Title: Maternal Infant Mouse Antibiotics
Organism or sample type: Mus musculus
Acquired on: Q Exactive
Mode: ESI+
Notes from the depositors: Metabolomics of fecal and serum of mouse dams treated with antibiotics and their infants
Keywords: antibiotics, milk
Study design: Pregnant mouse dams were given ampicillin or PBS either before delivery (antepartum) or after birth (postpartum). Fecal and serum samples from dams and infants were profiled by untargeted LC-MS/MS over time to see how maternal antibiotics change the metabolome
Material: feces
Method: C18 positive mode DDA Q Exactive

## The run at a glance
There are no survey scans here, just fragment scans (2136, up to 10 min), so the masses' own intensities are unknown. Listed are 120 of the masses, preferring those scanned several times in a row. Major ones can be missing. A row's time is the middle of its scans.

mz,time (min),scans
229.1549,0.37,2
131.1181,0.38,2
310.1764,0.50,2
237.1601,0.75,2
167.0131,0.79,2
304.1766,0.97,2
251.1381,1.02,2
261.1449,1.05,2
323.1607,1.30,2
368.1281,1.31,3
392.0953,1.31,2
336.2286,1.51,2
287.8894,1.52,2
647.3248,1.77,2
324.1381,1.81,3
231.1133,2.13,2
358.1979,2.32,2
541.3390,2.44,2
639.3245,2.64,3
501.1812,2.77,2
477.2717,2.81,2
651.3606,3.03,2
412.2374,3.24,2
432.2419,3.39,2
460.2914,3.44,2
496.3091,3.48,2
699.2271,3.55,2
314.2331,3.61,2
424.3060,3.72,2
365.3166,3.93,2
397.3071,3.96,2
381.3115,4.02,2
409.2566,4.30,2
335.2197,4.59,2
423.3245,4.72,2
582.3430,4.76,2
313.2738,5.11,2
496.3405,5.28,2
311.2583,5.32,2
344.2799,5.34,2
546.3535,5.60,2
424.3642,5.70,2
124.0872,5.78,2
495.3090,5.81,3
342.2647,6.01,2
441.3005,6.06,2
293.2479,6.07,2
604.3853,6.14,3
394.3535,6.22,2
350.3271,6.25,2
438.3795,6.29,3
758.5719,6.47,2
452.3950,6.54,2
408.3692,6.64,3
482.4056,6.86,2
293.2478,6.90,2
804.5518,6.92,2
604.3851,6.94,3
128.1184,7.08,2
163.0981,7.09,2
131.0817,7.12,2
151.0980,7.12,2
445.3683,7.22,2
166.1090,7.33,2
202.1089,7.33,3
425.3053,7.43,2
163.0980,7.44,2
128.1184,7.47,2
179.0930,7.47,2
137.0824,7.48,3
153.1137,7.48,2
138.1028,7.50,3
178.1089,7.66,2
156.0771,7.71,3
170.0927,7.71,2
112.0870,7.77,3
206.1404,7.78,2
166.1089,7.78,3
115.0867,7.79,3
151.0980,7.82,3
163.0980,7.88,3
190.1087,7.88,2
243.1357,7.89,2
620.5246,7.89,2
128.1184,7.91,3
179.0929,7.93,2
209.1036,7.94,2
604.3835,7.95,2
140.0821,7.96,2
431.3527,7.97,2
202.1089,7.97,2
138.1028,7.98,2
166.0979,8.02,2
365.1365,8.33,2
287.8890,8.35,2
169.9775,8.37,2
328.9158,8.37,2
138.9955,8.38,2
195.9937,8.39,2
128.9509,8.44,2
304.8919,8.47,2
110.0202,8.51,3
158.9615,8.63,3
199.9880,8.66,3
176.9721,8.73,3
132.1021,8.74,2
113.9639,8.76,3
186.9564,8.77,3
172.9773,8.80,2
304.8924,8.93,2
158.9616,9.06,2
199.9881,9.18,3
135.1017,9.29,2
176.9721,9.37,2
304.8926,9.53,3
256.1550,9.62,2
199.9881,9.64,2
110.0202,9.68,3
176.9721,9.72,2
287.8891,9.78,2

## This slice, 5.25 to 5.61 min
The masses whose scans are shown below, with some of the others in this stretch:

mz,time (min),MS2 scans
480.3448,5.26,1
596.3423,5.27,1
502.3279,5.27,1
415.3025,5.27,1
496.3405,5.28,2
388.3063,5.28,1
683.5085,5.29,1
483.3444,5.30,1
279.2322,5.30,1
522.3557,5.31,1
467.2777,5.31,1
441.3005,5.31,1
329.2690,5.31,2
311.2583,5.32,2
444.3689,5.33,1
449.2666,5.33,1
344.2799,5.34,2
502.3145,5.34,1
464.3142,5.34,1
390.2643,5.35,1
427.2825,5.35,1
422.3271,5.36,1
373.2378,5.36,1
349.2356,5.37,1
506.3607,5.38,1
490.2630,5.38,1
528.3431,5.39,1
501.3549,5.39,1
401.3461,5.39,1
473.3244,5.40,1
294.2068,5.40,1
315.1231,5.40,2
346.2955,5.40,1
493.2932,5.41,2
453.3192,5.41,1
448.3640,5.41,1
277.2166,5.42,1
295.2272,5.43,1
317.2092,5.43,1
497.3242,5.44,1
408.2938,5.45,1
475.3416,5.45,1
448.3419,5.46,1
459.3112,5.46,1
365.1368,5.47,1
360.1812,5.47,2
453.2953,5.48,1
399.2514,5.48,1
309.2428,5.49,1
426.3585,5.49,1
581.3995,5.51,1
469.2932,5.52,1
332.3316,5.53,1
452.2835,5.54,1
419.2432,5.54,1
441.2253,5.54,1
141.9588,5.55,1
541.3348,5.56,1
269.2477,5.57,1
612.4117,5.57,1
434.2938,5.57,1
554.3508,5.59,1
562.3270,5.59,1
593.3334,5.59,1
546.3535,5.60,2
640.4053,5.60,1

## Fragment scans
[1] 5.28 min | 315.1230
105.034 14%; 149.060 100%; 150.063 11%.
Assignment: Likely Diethylene glycol dibenzoate, O=C(OCCOCCOC(=O)c1ccccc1)c1ccccc1 (C18H18O5, [M+H]+).
Structure candidates for C18H18O5 [M+H]+, most likely first:
- 0.84 Diethylene glycol dibenzoate, O=C(OCCOCCOC(=O)c1ccccc1)c1ccccc1
- 0.16 something else

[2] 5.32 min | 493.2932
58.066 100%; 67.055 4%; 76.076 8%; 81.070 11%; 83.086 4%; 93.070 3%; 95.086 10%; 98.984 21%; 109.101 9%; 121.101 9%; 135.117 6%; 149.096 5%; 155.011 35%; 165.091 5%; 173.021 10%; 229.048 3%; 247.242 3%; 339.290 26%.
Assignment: Best ion formula, uncertain: C24H46O8P+. Much of the strong signal is not assigned to this ion.

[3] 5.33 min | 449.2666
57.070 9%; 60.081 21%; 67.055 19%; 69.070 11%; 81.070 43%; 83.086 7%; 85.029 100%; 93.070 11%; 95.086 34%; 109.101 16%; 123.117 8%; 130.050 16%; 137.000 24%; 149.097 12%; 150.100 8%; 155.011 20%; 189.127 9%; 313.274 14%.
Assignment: Best ion formula, uncertain: C22H42O7P+. This ion alone may not settle the call.

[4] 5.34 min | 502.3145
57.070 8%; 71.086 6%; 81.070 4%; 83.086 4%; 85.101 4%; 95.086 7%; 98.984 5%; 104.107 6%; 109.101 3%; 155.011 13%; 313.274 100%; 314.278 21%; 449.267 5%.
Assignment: Probably LPG 16:0, C22H45O9P, as [M+NH4]+.

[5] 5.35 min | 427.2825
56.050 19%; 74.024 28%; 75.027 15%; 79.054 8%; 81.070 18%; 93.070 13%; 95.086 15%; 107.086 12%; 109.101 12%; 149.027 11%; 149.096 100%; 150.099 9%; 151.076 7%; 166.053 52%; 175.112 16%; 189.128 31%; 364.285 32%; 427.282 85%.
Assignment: C25H40NaO4+; most likely C25H40O4 as [M+Na]+. No structure assigned. This scan alone may not settle the call.

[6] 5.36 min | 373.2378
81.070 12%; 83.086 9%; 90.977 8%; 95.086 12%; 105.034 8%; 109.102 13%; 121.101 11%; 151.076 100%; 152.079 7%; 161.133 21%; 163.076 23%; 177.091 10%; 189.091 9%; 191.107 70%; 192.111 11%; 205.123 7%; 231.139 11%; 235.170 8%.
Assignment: C23H33O4+; most likely C23H32O4 as [M+H]+. No structure assigned.
Structure candidates for C23H32O4 [M+H]+, most likely first:
- 0.18 9'-carboxy-gamma-tocotrienol, CC(=CCCC1(C)CCc2cc(O)c(C)c(C)c2O1)CCC=C(C)C(=O)O
- 0.11 COc1cc(C)c2c(c1)CCC(C)(CCC=C(C)CC=CC(C)C(=O)O)O2
- 0.04 COC(=O)C(C)=CCCC(C)=CCCC1(C)CCc2cc(O)cc(C)c2O1
- 0.67 something else

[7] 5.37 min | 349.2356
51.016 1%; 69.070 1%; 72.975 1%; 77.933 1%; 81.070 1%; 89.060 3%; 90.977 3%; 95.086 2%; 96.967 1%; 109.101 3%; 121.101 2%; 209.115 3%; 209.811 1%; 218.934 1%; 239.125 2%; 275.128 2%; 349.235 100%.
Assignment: Best ion formula, uncertain: C19H34NaO4+. This scan alone may not settle the call.

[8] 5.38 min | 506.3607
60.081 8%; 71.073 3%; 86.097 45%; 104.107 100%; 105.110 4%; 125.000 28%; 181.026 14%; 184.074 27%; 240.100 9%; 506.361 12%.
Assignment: [M+H]+ of LPC O-18:2, C26H52NO6P.

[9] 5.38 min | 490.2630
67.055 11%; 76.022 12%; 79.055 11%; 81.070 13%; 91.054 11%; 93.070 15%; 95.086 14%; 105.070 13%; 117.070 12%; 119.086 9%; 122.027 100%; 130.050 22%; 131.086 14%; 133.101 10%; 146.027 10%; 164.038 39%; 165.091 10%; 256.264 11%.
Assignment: Tentative formulas, best first: C27H40NO5S+ 0.85. By mass alone: 131.086 C10H11+, 130.050 C5H8NO3+, 95.086 C7H11+, 93.070 C7H9+, 81.070 C6H9+.

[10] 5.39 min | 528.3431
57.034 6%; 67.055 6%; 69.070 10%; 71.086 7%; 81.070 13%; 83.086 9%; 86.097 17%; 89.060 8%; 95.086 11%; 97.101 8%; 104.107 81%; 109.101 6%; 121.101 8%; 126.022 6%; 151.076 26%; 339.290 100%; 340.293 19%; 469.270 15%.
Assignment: Appears at about the same time as scan 8, and the two masses fit one molecule, C26H52NO6P, as [M+H]+ there and [M+Na]+ here. Probably LPC O-18:2, C26H52NO6P, as [M+Na]+.

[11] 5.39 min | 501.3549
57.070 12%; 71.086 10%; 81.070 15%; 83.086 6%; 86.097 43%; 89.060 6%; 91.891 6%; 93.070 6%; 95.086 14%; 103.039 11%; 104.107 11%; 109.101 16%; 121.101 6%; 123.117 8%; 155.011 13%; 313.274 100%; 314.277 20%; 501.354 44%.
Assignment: Tentative formulas, best first: C26H49N2O7+ 0.13. By mass alone: 109.101 C8H13+, 95.086 C7H11+, 86.097 C5H12N+, 81.070 C6H9+, 57.070 C4H9+.

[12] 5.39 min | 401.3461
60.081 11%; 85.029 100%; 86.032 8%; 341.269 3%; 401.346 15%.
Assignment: Best ion formula, uncertain: C23H46NO4+. The selected precursor is its M+1 isotope peak.

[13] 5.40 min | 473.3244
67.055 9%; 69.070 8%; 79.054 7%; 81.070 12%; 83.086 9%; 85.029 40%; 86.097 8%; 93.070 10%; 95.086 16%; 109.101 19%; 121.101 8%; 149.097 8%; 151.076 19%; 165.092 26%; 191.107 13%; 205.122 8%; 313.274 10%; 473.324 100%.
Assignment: By mass alone: 165.092 C10H13O2+, 151.076 C9H11O2+, 109.101 C8H13+, 95.086 C7H11+, 85.029 C4H5O2+.

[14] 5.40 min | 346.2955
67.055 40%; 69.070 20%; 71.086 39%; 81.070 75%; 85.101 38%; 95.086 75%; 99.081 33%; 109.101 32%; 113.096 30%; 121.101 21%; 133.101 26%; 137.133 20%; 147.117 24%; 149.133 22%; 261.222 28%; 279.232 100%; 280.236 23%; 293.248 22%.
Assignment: A weak lead: FA 19:1;O2, C19H36O4, [M+NH4]+.

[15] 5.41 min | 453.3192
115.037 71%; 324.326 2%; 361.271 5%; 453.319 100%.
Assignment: C24H46NaO6+; most likely C24H46O6 as [M+Na]+. No structure assigned.

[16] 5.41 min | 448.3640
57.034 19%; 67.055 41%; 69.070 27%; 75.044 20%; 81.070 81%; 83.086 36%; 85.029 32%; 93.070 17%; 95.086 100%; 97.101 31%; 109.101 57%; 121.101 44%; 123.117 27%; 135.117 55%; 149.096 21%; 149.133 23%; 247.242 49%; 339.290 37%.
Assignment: Comes out with scan 15, and the two masses fit one molecule, C24H46O6, as [M+Na]+ there and [M+NH4]+ here. The ion is then C24H50NO6+.

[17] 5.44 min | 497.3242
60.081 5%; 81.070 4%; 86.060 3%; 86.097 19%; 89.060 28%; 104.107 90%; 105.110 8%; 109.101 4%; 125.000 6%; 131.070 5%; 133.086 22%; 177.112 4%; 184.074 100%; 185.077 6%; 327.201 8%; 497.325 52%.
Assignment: By mass alone: 133.086 C6H13O3+, 104.107 C5H14NO+, 89.060 C4H9O2+, 86.097 C5H12N+.

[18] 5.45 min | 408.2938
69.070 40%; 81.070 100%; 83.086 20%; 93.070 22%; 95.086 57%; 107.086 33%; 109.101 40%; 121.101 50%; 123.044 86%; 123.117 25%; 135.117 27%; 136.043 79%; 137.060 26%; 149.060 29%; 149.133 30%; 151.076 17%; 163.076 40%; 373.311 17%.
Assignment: C24H42NO2S+; most likely C24H41NO2S as [M+H]+. No structure assigned. This scan alone may not settle the call.
Structure candidates for C24H41NO2S [M+H]+, most likely first:
- 0.34 COC(=O)C(N)CSCC=C(C)CCC=C(C)CCC=C(C)CCC=C(C)C
- 0.04 COC(=O)C(CS)NCC=C(C)CCC=C(C)CCC=C(C)CCC=C(C)C
- 0.03 COC(=O)C(N)CSC(C=C(C)CCC=C(C)C)CC=C(C)CCC=C(C)C
- 0.59 something else

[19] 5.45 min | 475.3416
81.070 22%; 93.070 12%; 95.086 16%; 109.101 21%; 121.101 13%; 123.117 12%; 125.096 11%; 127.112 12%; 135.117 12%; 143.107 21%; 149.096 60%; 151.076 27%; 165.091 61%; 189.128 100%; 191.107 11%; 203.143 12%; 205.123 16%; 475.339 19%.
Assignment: Best ion formula, uncertain: C29H47O5+.

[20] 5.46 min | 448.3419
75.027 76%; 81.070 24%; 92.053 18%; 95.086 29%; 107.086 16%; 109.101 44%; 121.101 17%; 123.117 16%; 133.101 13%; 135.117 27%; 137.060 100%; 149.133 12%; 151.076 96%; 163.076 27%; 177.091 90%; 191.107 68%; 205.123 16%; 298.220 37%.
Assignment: Best ion formula, uncertain: C27H46NO4+.
Structure candidates for C27H42O4 [M+NH4]+, most likely first:
- 0.09 CC(=CCCC1(C)CCc2cc(O)cc(C)c2O1)CCC=C(C)CCC(O)C(C)(C)O (in silico)
- 0.04 CC(C)=CCCC(C)(O)C(O)CCC(C)=CCCC1(C)CCc2cc(O)cc(C)c2O1
- 0.03 Plastoquinone 1, CC(=CCCC(C)=CCc1cc(O)cc(C)c1O)CCC=C(C)CCC(O)C(C)(C)O
- 0.84 something else

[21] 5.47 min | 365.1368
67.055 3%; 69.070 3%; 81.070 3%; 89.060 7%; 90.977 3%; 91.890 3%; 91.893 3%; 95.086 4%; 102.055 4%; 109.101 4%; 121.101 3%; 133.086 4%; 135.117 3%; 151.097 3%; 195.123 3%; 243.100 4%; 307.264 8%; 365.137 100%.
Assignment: Best ion formula, uncertain: C20H22NaO5+.

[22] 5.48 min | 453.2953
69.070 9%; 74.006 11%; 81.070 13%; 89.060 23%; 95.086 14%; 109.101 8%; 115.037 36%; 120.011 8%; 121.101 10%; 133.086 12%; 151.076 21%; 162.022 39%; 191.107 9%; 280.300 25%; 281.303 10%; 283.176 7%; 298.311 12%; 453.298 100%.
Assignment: By mass alone: 151.076 C9H11O2+, 133.086 C6H13O3+, 95.086 C7H11+, 89.060 C4H9O2+, 81.070 C6H9+.

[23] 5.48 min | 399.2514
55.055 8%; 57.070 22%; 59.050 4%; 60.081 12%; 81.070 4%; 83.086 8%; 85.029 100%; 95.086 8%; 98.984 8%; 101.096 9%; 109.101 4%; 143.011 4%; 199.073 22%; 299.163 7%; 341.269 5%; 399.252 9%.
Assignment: Likely Tri(butoxyethyl)phosphate, CCCCOCCOP(=O)(OCCOCCCC)OCCOCCCC (C18H39O7P, [M+H]+).
Structure candidates for C18H39O7P [M+H]+, most likely first:
- 0.90 Tri(butoxyethyl)phosphate, CCCCOCCOP(=O)(OCCOCCCC)OCCOCCCC
- 0.10 something else

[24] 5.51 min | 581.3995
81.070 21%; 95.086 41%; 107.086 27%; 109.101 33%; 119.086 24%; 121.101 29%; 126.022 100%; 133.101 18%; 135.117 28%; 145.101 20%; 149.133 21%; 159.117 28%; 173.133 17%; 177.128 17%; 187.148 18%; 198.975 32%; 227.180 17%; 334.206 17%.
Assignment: Best ion formula, uncertain: C32H57N2O5S+.

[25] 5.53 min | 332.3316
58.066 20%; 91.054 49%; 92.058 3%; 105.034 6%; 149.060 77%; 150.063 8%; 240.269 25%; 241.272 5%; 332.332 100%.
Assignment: Composition C23H42N+; not identified further. Likely class: Benzene and substituted derivatives.

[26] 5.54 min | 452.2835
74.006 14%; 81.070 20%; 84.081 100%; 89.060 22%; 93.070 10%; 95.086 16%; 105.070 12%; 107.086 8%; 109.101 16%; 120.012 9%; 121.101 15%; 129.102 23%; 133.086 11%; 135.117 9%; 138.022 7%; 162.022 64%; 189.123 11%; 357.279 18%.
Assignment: By mass alone: 129.102 C6H13N2O+, 109.101 C8H13+, 89.060 C4H9O2+, 84.081 C5H10N+, 81.070 C6H9+.

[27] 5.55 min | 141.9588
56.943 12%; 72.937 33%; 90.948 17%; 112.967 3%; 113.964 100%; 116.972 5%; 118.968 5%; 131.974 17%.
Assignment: Reads as inorganic or metal-containing ion.

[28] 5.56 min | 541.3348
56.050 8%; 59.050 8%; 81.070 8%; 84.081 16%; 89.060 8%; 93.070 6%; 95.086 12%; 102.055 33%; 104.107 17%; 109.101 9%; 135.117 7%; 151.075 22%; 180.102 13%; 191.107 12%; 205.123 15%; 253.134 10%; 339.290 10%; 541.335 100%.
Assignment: Best ion formula, uncertain: C25H51NO9P+. The selected precursor is its M+1 isotope peak.

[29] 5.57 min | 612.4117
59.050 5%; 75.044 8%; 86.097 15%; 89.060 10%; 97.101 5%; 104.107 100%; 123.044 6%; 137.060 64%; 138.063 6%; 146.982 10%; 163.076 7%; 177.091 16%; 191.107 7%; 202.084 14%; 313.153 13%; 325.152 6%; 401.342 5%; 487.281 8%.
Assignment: Composition C33H58NO9+; not identified further. This scan alone may not settle the call.

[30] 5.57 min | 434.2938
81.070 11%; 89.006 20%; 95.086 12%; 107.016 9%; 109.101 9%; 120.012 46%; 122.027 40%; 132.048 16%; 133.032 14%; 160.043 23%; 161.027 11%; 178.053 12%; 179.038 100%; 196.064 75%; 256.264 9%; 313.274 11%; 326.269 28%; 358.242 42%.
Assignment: Tentatively CCCCCCCCCCCCCCCC(=O)NC(CSCC(O)CO)C(=O)O or a related isomer (C22H43NO5S, [M+H]+). Likely class: Carboxylic acids and derivatives.

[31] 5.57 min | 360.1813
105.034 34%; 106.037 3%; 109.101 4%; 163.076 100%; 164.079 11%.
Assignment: [M+NH4]+ of C20H22O5; best candidate, uncertain: Di(propylene glycol) dibenzoate, CC(COCC(C)OC(=O)c1ccccc1)OC(=O)c1ccccc1. Likely class: Benzene and substituted derivatives.
Structure candidates for C20H22O5 [M+NH4]+, most likely first:
- 0.62 Di(propylene glycol) dibenzoate, CC(COCC(C)OC(=O)c1ccccc1)OC(=O)c1ccccc1
- 0.14 2-(2-benzoyloxypropoxy)propyl benzoate, CC(COC(=O)c1ccccc1)OCC(C)OC(=O)c1ccccc1
- 0.06 2-(1-benzoyloxypropan-2-yloxy)propyl benzoate, CC(COC(=O)c1ccccc1)OC(C)COC(=O)c1ccccc1
- 0.04 3-(3-benzoyloxypropoxy)propyl benzoate, O=C(OCCCOCCCOC(=O)c1ccccc1)c1ccccc1
- 0.14 something else

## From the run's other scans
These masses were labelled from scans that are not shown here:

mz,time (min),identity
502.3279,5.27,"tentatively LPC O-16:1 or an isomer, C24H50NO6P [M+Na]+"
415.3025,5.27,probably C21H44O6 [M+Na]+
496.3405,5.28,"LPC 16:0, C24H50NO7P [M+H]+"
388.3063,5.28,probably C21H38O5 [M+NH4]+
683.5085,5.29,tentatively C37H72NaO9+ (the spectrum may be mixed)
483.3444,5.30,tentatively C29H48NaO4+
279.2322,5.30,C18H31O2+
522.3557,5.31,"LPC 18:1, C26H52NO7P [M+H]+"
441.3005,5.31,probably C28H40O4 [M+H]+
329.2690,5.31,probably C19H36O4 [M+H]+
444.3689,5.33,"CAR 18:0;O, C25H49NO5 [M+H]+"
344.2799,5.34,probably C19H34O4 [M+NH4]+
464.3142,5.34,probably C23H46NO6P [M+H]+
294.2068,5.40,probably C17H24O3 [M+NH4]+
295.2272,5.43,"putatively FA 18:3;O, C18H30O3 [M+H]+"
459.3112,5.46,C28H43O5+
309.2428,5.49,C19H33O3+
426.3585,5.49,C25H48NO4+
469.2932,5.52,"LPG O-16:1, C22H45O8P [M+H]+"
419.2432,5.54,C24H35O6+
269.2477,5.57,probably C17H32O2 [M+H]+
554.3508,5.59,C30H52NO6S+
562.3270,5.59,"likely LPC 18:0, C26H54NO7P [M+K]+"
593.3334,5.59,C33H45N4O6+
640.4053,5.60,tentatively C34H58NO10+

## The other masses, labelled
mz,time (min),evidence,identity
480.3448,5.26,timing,probably [M+H]+ of the molecule that gives 502.3279 (tentatively LPC O-16:1 or an isomer)
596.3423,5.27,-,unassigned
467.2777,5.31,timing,probably [M+H-H2O]+ of the molecule that gives 502.3145 (likely LPG 16:0)
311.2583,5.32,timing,probably [M+H-H2O]+ of the molecule that gives 329.2690 (C19H36O4)
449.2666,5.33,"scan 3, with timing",probably [M+H-2H2O]+ of the molecule that gives 502.3145 (likely LPG 16:0)
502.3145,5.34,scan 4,"likely LPG 16:0, C22H45O9P [M+NH4]+"
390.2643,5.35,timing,probably [M+NH4]+ of the molecule that gives 373.2378 (C23H32O4)
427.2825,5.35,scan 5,probably C25H40O4 [M+Na]+
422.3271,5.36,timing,probably [M+NH4]+ of the molecule that gives 427.2825 (C25H40O4)
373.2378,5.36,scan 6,probably C23H32O4 [M+H]+
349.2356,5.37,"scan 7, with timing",probably [M+Na]+ of the molecule that gives 344.2799 (C19H34O4)
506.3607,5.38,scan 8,"LPC O-18:2, C26H52NO6P [M+H]+"
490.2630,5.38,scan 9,unassigned
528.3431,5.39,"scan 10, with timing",probably [M+Na]+ of the molecule that gives 506.3607 (LPC O-18:2)
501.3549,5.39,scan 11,unassigned
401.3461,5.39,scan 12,perhaps an isotope peak of C23H46NO4+
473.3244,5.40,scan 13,unassigned
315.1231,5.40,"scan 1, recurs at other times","likely Diethylene glycol dibenzoate, C18H18O5 [M+H]+, usually a lab contaminant (perhaps background, or a peak's tail)"
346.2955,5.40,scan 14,"tentatively FA 19:1;O2, C19H36O4 [M+NH4]+"
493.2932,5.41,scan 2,tentatively C24H46O8P+ (the spectrum may be mixed)
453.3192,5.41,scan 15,probably C24H46O6 [M+Na]+
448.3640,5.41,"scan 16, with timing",probably [M+NH4]+ of the molecule that gives 453.3192 (C24H46O6)
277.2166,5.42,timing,probably [M+H-H2O]+ of the molecule that gives 295.2272 (putatively FA 18:3;O)
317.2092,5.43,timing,probably [M+Na]+ of the molecule that gives 295.2272 (putatively FA 18:3;O)
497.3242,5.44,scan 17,unassigned
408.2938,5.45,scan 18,probably C24H41NO2S [M+H]+
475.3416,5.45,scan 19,tentatively C29H47O5+
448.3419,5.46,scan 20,tentatively C27H46NO4+
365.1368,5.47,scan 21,tentatively C20H22NaO5+
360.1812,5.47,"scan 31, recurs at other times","tentatively Di(propylene glycol) dibenzoate, C20H22O5 [M+NH4]+, usually a lab contaminant (perhaps background, or a peak's tail)"
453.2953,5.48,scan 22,unassigned
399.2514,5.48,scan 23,"likely Tri(butoxyethyl)phosphate, C18H39O7P [M+H]+, usually a lab contaminant"
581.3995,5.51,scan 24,tentatively C32H57N2O5S+
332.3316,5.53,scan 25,C23H42N+
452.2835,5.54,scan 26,unassigned
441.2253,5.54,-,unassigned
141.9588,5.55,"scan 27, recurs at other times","probably an inorganic or metal-containing ion (perhaps background, or a peak's tail)"
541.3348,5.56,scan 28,perhaps an isotope peak of C25H51NO9P+
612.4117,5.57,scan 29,probably C33H58NO9+
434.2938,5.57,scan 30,"tentatively CCCCCCCCCCCCCCCC(=O)NC(CSCC(O)CO)C(=O)O or an isomer, C22H43NO5S [M+H]+"
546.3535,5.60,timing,probably [M+Na]+ of the molecule that gives 562.3270 (likely LPC 18:0)

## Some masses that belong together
- At 5.27 min, 2 masses probably come from one molecule, tentatively LPC O-16:1 or an isomer (C24H50NO6P): 502.3279 [M+Na]+ and 480.3448 [M+H]+.
- At 5.31 min, 2 masses probably come from one molecule, C19H36O4: 329.2690 [M+H]+ and 311.2583 [M+H-H2O]+.
- At 5.34 min, 2 masses probably come from one molecule, C19H34O4: 344.2799 [M+NH4]+ and 349.2356 [M+Na]+.
- At 5.34 min, 3 masses probably come from one molecule, likely LPG 16:0 (C22H45O9P): 502.3145 [M+NH4]+, 467.2777 [M+H-H2O]+ and 449.2666 [M+H-2H2O]+.
- At 5.35 min, 2 masses probably come from one molecule, C25H40O4: 427.2825 [M+Na]+ and 422.3271 [M+NH4]+.
- At 5.36 min, 2 masses probably come from one molecule, C23H32O4: 373.2378 [M+H]+ and 390.2643 [M+NH4]+.
- At 5.38 min, 2 masses probably come from one molecule, LPC O-18:2 (C26H52NO6P): 506.3607 [M+H]+ and 528.3431 [M+Na]+.
- At 5.41 min, 2 masses probably come from one molecule, C24H46O6: 453.3192 [M+Na]+ and 448.3640 [M+NH4]+.
- At 5.43 min, 3 masses probably come from one molecule, putatively FA 18:3;O (C18H30O3): 295.2272 [M+H]+, 317.2092 [M+Na]+ and 277.2166 [M+H-H2O]+.
- At 5.59 min, 2 masses probably come from one molecule, likely LPC 18:0 (C26H54NO7P): 562.3270 [M+K]+ and 546.3535 [M+Na]+.